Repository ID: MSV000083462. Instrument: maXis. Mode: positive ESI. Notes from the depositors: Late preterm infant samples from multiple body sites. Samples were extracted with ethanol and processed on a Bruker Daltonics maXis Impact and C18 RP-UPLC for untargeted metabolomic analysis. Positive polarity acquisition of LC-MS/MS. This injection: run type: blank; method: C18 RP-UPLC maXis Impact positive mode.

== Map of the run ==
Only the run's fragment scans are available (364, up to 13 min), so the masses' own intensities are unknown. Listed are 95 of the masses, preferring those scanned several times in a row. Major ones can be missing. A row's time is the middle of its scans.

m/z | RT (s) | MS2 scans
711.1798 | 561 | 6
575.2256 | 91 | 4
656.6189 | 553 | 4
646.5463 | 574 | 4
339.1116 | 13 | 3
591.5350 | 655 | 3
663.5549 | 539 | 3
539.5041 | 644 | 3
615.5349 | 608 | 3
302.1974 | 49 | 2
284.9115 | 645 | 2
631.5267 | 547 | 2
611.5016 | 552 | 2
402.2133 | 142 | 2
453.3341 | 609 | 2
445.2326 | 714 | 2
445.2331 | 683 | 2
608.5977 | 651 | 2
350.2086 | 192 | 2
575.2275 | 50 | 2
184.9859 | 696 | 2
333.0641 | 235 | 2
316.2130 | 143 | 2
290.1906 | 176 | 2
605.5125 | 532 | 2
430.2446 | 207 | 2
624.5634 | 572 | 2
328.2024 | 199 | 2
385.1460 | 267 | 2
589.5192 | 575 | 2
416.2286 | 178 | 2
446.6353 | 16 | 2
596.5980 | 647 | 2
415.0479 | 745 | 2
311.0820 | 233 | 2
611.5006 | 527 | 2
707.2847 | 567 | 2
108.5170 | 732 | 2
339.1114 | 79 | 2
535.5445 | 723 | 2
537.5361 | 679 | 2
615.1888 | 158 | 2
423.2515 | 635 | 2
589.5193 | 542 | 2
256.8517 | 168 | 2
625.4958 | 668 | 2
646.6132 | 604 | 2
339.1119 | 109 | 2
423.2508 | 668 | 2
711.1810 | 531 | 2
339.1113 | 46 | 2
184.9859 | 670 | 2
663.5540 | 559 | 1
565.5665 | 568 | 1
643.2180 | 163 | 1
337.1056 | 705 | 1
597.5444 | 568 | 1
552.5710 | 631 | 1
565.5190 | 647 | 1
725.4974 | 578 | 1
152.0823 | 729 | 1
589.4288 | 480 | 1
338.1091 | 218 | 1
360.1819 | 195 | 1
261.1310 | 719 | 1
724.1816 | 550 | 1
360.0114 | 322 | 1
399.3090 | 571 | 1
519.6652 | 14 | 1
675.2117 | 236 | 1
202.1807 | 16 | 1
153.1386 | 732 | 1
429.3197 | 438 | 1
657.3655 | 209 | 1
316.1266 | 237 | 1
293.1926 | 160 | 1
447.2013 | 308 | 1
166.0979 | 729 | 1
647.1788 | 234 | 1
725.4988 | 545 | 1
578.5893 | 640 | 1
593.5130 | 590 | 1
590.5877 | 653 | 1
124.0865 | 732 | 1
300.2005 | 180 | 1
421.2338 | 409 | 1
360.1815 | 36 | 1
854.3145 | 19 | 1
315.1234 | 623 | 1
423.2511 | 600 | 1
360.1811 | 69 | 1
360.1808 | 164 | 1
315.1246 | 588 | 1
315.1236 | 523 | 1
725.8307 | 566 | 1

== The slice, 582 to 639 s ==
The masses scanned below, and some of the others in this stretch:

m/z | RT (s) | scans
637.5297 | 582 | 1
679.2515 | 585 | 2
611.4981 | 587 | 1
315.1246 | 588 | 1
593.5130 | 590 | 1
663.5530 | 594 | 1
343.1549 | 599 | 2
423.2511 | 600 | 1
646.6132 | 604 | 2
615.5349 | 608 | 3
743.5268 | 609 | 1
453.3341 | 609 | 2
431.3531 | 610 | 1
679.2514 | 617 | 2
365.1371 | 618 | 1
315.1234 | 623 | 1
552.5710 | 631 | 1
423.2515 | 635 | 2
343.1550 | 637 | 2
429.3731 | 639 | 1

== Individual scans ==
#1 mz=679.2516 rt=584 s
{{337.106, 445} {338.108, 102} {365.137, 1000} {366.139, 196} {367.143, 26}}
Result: Tentative formulas, best first: C40H39O10+, score 0.14. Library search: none.

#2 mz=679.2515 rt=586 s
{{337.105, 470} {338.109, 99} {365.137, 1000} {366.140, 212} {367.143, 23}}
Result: Tentative formulas, best first: C40H39O10+, score 0.12. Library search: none.

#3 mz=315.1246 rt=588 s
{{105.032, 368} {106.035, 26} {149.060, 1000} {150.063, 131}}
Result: Likely Diethylene glycol dibenzoate, O=C(OCCOCCOC(=O)c1ccccc1)c1ccccc1 or a close isomer (C18H18O5, [M+H]+).
Peak formulas, by exact mass:
  105.032: C7H5O+
  149.060: C9H9O2+ (loss of C9H10O3)
Chance of each structure for C18H18O5 [M+H]+:
  45% Diethylene glycol dibenzoate, O=C(OCCOCCOC(=O)c1ccccc1)c1ccccc1
  55% something else

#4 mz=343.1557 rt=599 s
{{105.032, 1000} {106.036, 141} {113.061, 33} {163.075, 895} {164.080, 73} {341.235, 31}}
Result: [M+H]+ of C20H22O5; best candidate, uncertain: Di(propylene glycol) dibenzoate, CC(COCC(C)OC(=O)c1ccccc1)OC(=O)c1ccccc1. Class: Benzene and substituted derivatives.
Peak formulas, by exact mass:
  105.032: C7H5O+
  163.075: C10H11O2+ (loss of C10H12O3)
Chance of each structure for C20H22O5 [M+H]+:
  61% Di(propylene glycol) dibenzoate, CC(COCC(C)OC(=O)c1ccccc1)OC(=O)c1ccccc1
  11% 2-(2-benzoyloxypropoxy)propyl benzoate, CC(COC(=O)c1ccccc1)OCC(C)OC(=O)c1ccccc1
  10% 3-(3-benzoyloxypropoxy)propyl benzoate, O=C(OCCCOCCCOC(=O)c1ccccc1)c1ccccc1
  9% 2-(1-benzoyloxypropan-2-yloxy)propyl benzoate, CC(COC(=O)c1ccccc1)OC(C)COC(=O)c1ccccc1
  9% something else

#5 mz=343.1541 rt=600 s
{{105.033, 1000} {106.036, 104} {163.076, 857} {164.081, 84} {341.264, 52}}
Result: [M+H]+ of C20H22O5; best candidate, uncertain: Di(propylene glycol) dibenzoate, CC(COCC(C)OC(=O)c1ccccc1)OC(=O)c1ccccc1. Class: Benzene and substituted derivatives.
Peak formulas, by exact mass:
  105.033: C7H5O+
  163.076: C10H11O2+ (loss of C10H12O3)
Chance of each structure for C20H22O5 [M+H]+:
  61% Di(propylene glycol) dibenzoate, CC(COCC(C)OC(=O)c1ccccc1)OC(=O)c1ccccc1
  11% 2-(2-benzoyloxypropoxy)propyl benzoate, CC(COC(=O)c1ccccc1)OCC(C)OC(=O)c1ccccc1
  10% 3-(3-benzoyloxypropoxy)propyl benzoate, O=C(OCCCOCCCOC(=O)c1ccccc1)c1ccccc1
  9% 2-(1-benzoyloxypropan-2-yloxy)propyl benzoate, CC(COC(=O)c1ccccc1)OC(C)COC(=O)c1ccccc1
  9% something else

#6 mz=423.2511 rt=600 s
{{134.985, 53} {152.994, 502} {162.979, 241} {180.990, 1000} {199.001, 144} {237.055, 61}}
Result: C20H40O7P+; most likely C20H39O7P as [M+H]+. No structure assigned. This scan alone may not settle the call.
Peak formulas, by exact mass:
  134.985: C3H4O4P+
  152.994: C3H6O5P+
  162.979: C4H4O5P+
  180.990: C4H6O6P+
  237.055: C8H14O6P+ (loss of C12H26O)
Chance of each structure for C20H39O7P [M+H]+:
  30% dibutyl 2-dibutoxyphosphorylbutanedioate, CCCCOC(=O)CC(C(=O)OCCCC)P(=O)(OCCCC)OCCCC
  11% (1,4-dioctoxy-1,4-dioxobutan-2-yl)phosphonic acid, CCCCCCCCOC(=O)CC(C(=O)OCCCCCCCC)P(=O)(O)O
  59% something else

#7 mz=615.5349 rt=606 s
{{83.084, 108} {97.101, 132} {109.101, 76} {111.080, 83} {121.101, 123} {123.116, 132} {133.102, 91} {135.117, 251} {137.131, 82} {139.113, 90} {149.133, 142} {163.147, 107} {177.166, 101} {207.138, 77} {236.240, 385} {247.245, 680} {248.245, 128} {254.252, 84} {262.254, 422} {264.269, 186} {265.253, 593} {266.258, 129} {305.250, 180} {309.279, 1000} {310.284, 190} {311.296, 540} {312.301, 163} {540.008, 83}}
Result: Tentatively ethyl 12-[(Z)-octadec-9-enoyl]oxyoctadecanoate, CCCCCCCCC=CCCCCCCCC(=O)OC(CCCCCC)CCCCCCCCCCC(=O)OCC or a related isomer (C38H72O4, [M+Na]+). Class: Fatty Acyls. Another ion of the same compound would help confirm this.
Peak formulas, by exact mass:
  83.084: C6H11+
  97.101: C7H13+
  109.101: C8H13+
  121.101: C9H13+
  133.102: C10H13+
  135.117: C10H15+
  139.113: C9H15O+
  149.133: C11H17+
  177.166: C13H21+
  247.245: C18H31+
  305.250: C20H33O2+
  311.296: C20H39O2+

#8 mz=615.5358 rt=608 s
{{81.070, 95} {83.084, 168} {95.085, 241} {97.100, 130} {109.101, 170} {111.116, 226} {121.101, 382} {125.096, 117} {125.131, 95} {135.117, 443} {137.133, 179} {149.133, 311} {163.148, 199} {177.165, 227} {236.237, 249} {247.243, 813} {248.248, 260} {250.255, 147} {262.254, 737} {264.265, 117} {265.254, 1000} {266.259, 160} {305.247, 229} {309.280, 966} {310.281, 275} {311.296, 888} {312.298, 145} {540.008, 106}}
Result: Tentatively ethyl 12-[(Z)-octadec-9-enoyl]oxyoctadecanoate, CCCCCCCCC=CCCCCCCCC(=O)OC(CCCCCC)CCCCCCCCCCC(=O)OCC or a related isomer (C38H72O4, [M+Na]+). Class: Fatty Acyls. Another ion of the same compound would help confirm this.
Peak formulas, by exact mass:
  81.070: C6H9+
  97.100: C7H13+
  111.116: C8H15+
  125.096: C8H13O+
  125.131: C9H17+
  135.117: C10H15+
  137.133: C10H17+
  149.133: C11H17+
  163.148: C12H19+
  177.165: C13H21+
  311.296: C20H39O2+

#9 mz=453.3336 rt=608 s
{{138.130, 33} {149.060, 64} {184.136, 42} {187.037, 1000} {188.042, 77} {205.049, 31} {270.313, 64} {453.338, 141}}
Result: Tentative composition C28H46NaO3+.
Peak formulas, by exact mass:
  149.060: C9H9O2+
  187.037: C9H8NaO3+
  453.338: C28H46NaO3+ (precursor)
Chance of each structure for C28H46O3 [M+Na]+:
  11% Cc1c(O)cc2c(c1C=O)OC(C)(CCCC(C)CCCC(C)CCCC(C)C)CC2
  10% Cc1cc(O)c(C=O)c2c1OC(C)(CCCC(C)CCCC(C)CCCC(C)C)CC2
  6% CC(=O)c1c(O)ccc2c1OC(C)(CCCC(C)CCCC(C)CCCC(C)C)CC2
  4% CC(=O)c1cc2c(cc1O)OC(C)(CCCC(C)CCCC(C)CCCC(C)C)CC2
  69% something else

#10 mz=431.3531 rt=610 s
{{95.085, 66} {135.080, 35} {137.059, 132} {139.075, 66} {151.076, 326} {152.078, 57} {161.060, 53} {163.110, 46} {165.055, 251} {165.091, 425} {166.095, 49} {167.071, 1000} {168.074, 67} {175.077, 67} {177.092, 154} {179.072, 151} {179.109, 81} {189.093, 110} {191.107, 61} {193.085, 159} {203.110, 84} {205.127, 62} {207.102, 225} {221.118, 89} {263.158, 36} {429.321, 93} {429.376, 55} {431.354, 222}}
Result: C28H47O3+; most likely C28H46O3 as [M+H]+. No structure assigned.
Peak formulas, by exact mass:
  95.085: C7H11+
  137.059: C8H9O2+
  139.075: C8H11O2+
  151.076: C9H11O2+
  161.060: C10H9O2+
  165.055: C9H9O3+
  165.091: C10H13O2+
  167.071: C9H11O3+
  175.077: C11H11O2+
  177.092: C11H13O2+
  179.072: C10H11O3+
  189.093: C12H13O2+
  191.107: C12H15O2+
  193.085: C11H13O3+
  207.102: C12H15O3+
  221.118: C13H17O3+
  431.354: C28H47O3+ (precursor)
Chance of each structure for C28H46O3 [M+H]+:
  11% CC1=C(C)C2=C(CCC(C)(CCCC(C)CCCC(C)CCCC(C)C)O2)C(=O)C1=O
  6% CC(=CCC1=C(O)C(C)=C(C)C(=O)C1=O)CCCC(C)CCCC(C)CCCC(C)C
  5% Cc1c(O)cc2c(c1C)OC(C)(CCCC(C)CCCC(C)CCCC(C)C)CC2=O
  3% Cc1c(O)cc2c(c1C=O)OC(C)(CCCC(C)CCCC(C)CCCC(C)C)CC2
  75% something else

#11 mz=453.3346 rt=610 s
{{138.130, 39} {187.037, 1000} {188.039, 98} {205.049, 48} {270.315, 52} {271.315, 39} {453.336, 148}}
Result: Comes out with scan 10, and together they fit one molecule, C28H46O3, as [M+H]+ there and [M+Na]+ here. That would make the ion C28H46NaO3+.
Peak formulas, by exact mass:
  187.037: C9H8NaO3+
  453.336: C28H46NaO3+ (precursor)
Chance of each structure for C28H46O3 [M+Na]+:
  11% Cc1c(O)cc2c(c1C=O)OC(C)(CCCC(C)CCCC(C)CCCC(C)C)CC2
  10% Cc1cc(O)c(C=O)c2c1OC(C)(CCCC(C)CCCC(C)CCCC(C)C)CC2
  6% CC(=O)c1c(O)ccc2c1OC(C)(CCCC(C)CCCC(C)CCCC(C)C)CC2
  4% CC(=O)c1cc2c(cc1O)OC(C)(CCCC(C)CCCC(C)CCCC(C)C)CC2
  69% something else

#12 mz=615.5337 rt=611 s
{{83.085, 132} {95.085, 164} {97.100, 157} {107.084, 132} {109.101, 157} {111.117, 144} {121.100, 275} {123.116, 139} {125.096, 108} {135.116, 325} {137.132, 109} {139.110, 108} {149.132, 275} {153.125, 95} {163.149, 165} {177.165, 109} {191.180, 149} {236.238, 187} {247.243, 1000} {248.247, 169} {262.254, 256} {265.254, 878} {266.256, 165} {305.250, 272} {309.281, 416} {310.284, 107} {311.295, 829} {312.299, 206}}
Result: Tentatively ethyl 12-[(Z)-octadec-9-enoyl]oxyoctadecanoate, CCCCCCCCC=CCCCCCCCC(=O)OC(CCCCCC)CCCCCCCCCCC(=O)OCC or a related isomer (C38H72O4, [M+Na]+). Class: Fatty Acyls. Another ion of the same compound would help confirm this.
Peak formulas, by exact mass:
  83.085: C6H11+
  97.100: C7H13+
  109.101: C8H13+
  111.117: C8H15+
  153.125: C8H18NaO+
  163.149: C12H19+
  177.165: C13H21+
  247.243: C18H31+
  305.250: C20H33O2+
  309.281: C20H37O2+
  311.295: C20H39O2+

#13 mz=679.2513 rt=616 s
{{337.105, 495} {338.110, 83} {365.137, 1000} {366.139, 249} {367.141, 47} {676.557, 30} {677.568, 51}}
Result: Tentative formulas, best first: C40H39O10+, score 0.16. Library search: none.

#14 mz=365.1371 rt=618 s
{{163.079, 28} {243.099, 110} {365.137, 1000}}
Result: Tentative composition C20H22NaO5+. This scan alone may not settle the call.

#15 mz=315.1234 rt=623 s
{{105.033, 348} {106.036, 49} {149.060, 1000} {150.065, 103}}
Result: Likely Diethylene glycol dibenzoate, O=C(OCCOCCOC(=O)c1ccccc1)c1ccccc1 or a close isomer (C18H18O5, [M+H]+).
Peak formulas, by exact mass:
  105.033: C7H5O+
  149.060: C9H9O2+ (loss of C9H10O3)
Chance of each structure for C18H18O5 [M+H]+:
  42% Diethylene glycol dibenzoate, O=C(OCCOCCOC(=O)c1ccccc1)c1ccccc1
  58% something else

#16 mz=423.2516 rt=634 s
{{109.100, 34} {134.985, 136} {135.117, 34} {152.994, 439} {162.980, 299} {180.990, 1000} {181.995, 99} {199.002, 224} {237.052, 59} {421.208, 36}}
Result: [M+H]+ of C20H39O7P; best candidate, uncertain: dibutyl 2-dibutoxyphosphorylbutanedioate, CCCCOC(=O)CC(C(=O)OCCCC)P(=O)(OCCCC)OCCCC. This scan alone may not settle the call.
Peak formulas, by exact mass:
  134.985: C3H4O4P+
  152.994: C3H6O5P+
  162.980: C4H4O5P+
  180.990: C4H6O6P+
  237.052: C8H14O6P+ (loss of C12H26O)
Chance of each structure for C20H39O7P [M+H]+:
  57% dibutyl 2-dibutoxyphosphorylbutanedioate, CCCCOC(=O)CC(C(=O)OCCCC)P(=O)(OCCCC)OCCCC
  43% something else

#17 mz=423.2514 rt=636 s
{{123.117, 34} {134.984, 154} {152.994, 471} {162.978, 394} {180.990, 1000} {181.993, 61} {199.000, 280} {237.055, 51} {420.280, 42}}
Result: [M+H]+ of C20H39O7P; best candidate, uncertain: dibutyl 2-dibutoxyphosphorylbutanedioate, CCCCOC(=O)CC(C(=O)OCCCC)P(=O)(OCCCC)OCCCC. This scan alone may not settle the call.
Peak formulas, by exact mass:
  134.984: C3H4O4P+
  152.994: C3H6O5P+
  162.978: C4H4O5P+
  180.990: C4H6O6P+
  199.000: C4H8O7P+
  237.055: C8H14O6P+ (loss of C12H26O)
Chance of each structure for C20H39O7P [M+H]+:
  58% dibutyl 2-dibutoxyphosphorylbutanedioate, CCCCOC(=O)CC(C(=O)OCCCC)P(=O)(OCCCC)OCCCC
  42% something else

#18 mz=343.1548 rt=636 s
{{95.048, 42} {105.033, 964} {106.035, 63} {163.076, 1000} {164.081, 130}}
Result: [M+H]+ of C20H22O5; best candidate, uncertain: Di(propylene glycol) dibenzoate, CC(COCC(C)OC(=O)c1ccccc1)OC(=O)c1ccccc1. Class: Benzene and substituted derivatives.
Peak formulas, by exact mass:
  95.048: C6H7O+
  105.033: C7H5O+
  163.076: C10H11O2+ (loss of C10H12O3)
Chance of each structure for C20H22O5 [M+H]+:
  61% Di(propylene glycol) dibenzoate, CC(COCC(C)OC(=O)c1ccccc1)OC(=O)c1ccccc1
  11% 2-(2-benzoyloxypropoxy)propyl benzoate, CC(COC(=O)c1ccccc1)OCC(C)OC(=O)c1ccccc1
  10% 3-(3-benzoyloxypropoxy)propyl benzoate, O=C(OCCCOCCCOC(=O)c1ccccc1)c1ccccc1
  9% 2-(1-benzoyloxypropan-2-yloxy)propyl benzoate, CC(COC(=O)c1ccccc1)OC(C)COC(=O)c1ccccc1
  9% something else

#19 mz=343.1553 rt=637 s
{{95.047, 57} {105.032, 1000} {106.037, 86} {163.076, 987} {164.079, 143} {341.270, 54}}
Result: [M+H]+ of C20H22O5; best candidate, uncertain: Di(propylene glycol) dibenzoate, CC(COCC(C)OC(=O)c1ccccc1)OC(=O)c1ccccc1. Class: Benzene and substituted derivatives.
Peak formulas, by exact mass:
  105.032: C7H5O+
  163.076: C10H11O2+ (loss of C10H12O3)
Chance of each structure for C20H22O5 [M+H]+:
  61% Di(propylene glycol) dibenzoate, CC(COCC(C)OC(=O)c1ccccc1)OC(=O)c1ccccc1
  11% 2-(2-benzoyloxypropoxy)propyl benzoate, CC(COC(=O)c1ccccc1)OCC(C)OC(=O)c1ccccc1
  10% 3-(3-benzoyloxypropoxy)propyl benzoate, O=C(OCCCOCCCOC(=O)c1ccccc1)c1ccccc1
  9% 2-(1-benzoyloxypropan-2-yloxy)propyl benzoate, CC(COC(=O)c1ccccc1)OC(C)COC(=O)c1ccccc1
  9% something else

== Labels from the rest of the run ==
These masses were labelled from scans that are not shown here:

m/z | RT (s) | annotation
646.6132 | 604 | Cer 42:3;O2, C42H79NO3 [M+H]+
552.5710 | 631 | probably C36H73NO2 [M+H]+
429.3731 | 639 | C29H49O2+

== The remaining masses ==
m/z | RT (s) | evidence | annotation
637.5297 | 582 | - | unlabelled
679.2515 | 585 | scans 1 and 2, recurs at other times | unlabelled (perhaps background, or a peak's tail)
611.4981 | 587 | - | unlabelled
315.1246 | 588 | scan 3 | likely Diethylene glycol dibenzoate or an isomer, C18H18O5 [M+H]+, usually a lab contaminant
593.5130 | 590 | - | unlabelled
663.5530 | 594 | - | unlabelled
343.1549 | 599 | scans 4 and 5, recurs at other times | tentatively Di(propylene glycol) dibenzoate, C20H22O5 [M+H]+, usually a lab contaminant (perhaps background, or a peak's tail)
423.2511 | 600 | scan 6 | probably C20H39O7P [M+H]+
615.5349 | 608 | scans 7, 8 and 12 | tentatively ethyl 12-[(Z)-octadec-9-enoyl]oxyoctadecanoate or an isomer, C38H72O4 [M+Na]+
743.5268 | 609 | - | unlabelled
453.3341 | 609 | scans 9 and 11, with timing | probably [M+Na]+ of the molecule that gives 431.3531 (C28H46O3)
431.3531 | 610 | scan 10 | probably C28H46O3 [M+H]+
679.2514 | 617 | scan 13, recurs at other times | unlabelled (perhaps background, or a peak's tail)
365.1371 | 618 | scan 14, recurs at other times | tentatively C20H22NaO5+ (perhaps background, or a peak's tail)
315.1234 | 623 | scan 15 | likely Diethylene glycol dibenzoate or an isomer, C18H18O5 [M+H]+, usually a lab contaminant
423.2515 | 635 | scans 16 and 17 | tentatively dibutyl 2-dibutoxyphosphorylbutanedioate, C20H39O7P [M+H]+, usually a lab contaminant
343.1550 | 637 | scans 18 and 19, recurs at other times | tentatively Di(propylene glycol) dibenzoate, C20H22O5 [M+H]+, usually a lab contaminant (perhaps background, or a peak's tail)

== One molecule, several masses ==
- At 610 s, 2 masses probably come from one molecule, C28H46O3: 431.3531 [M+H]+ and 453.3341 [M+Na]+.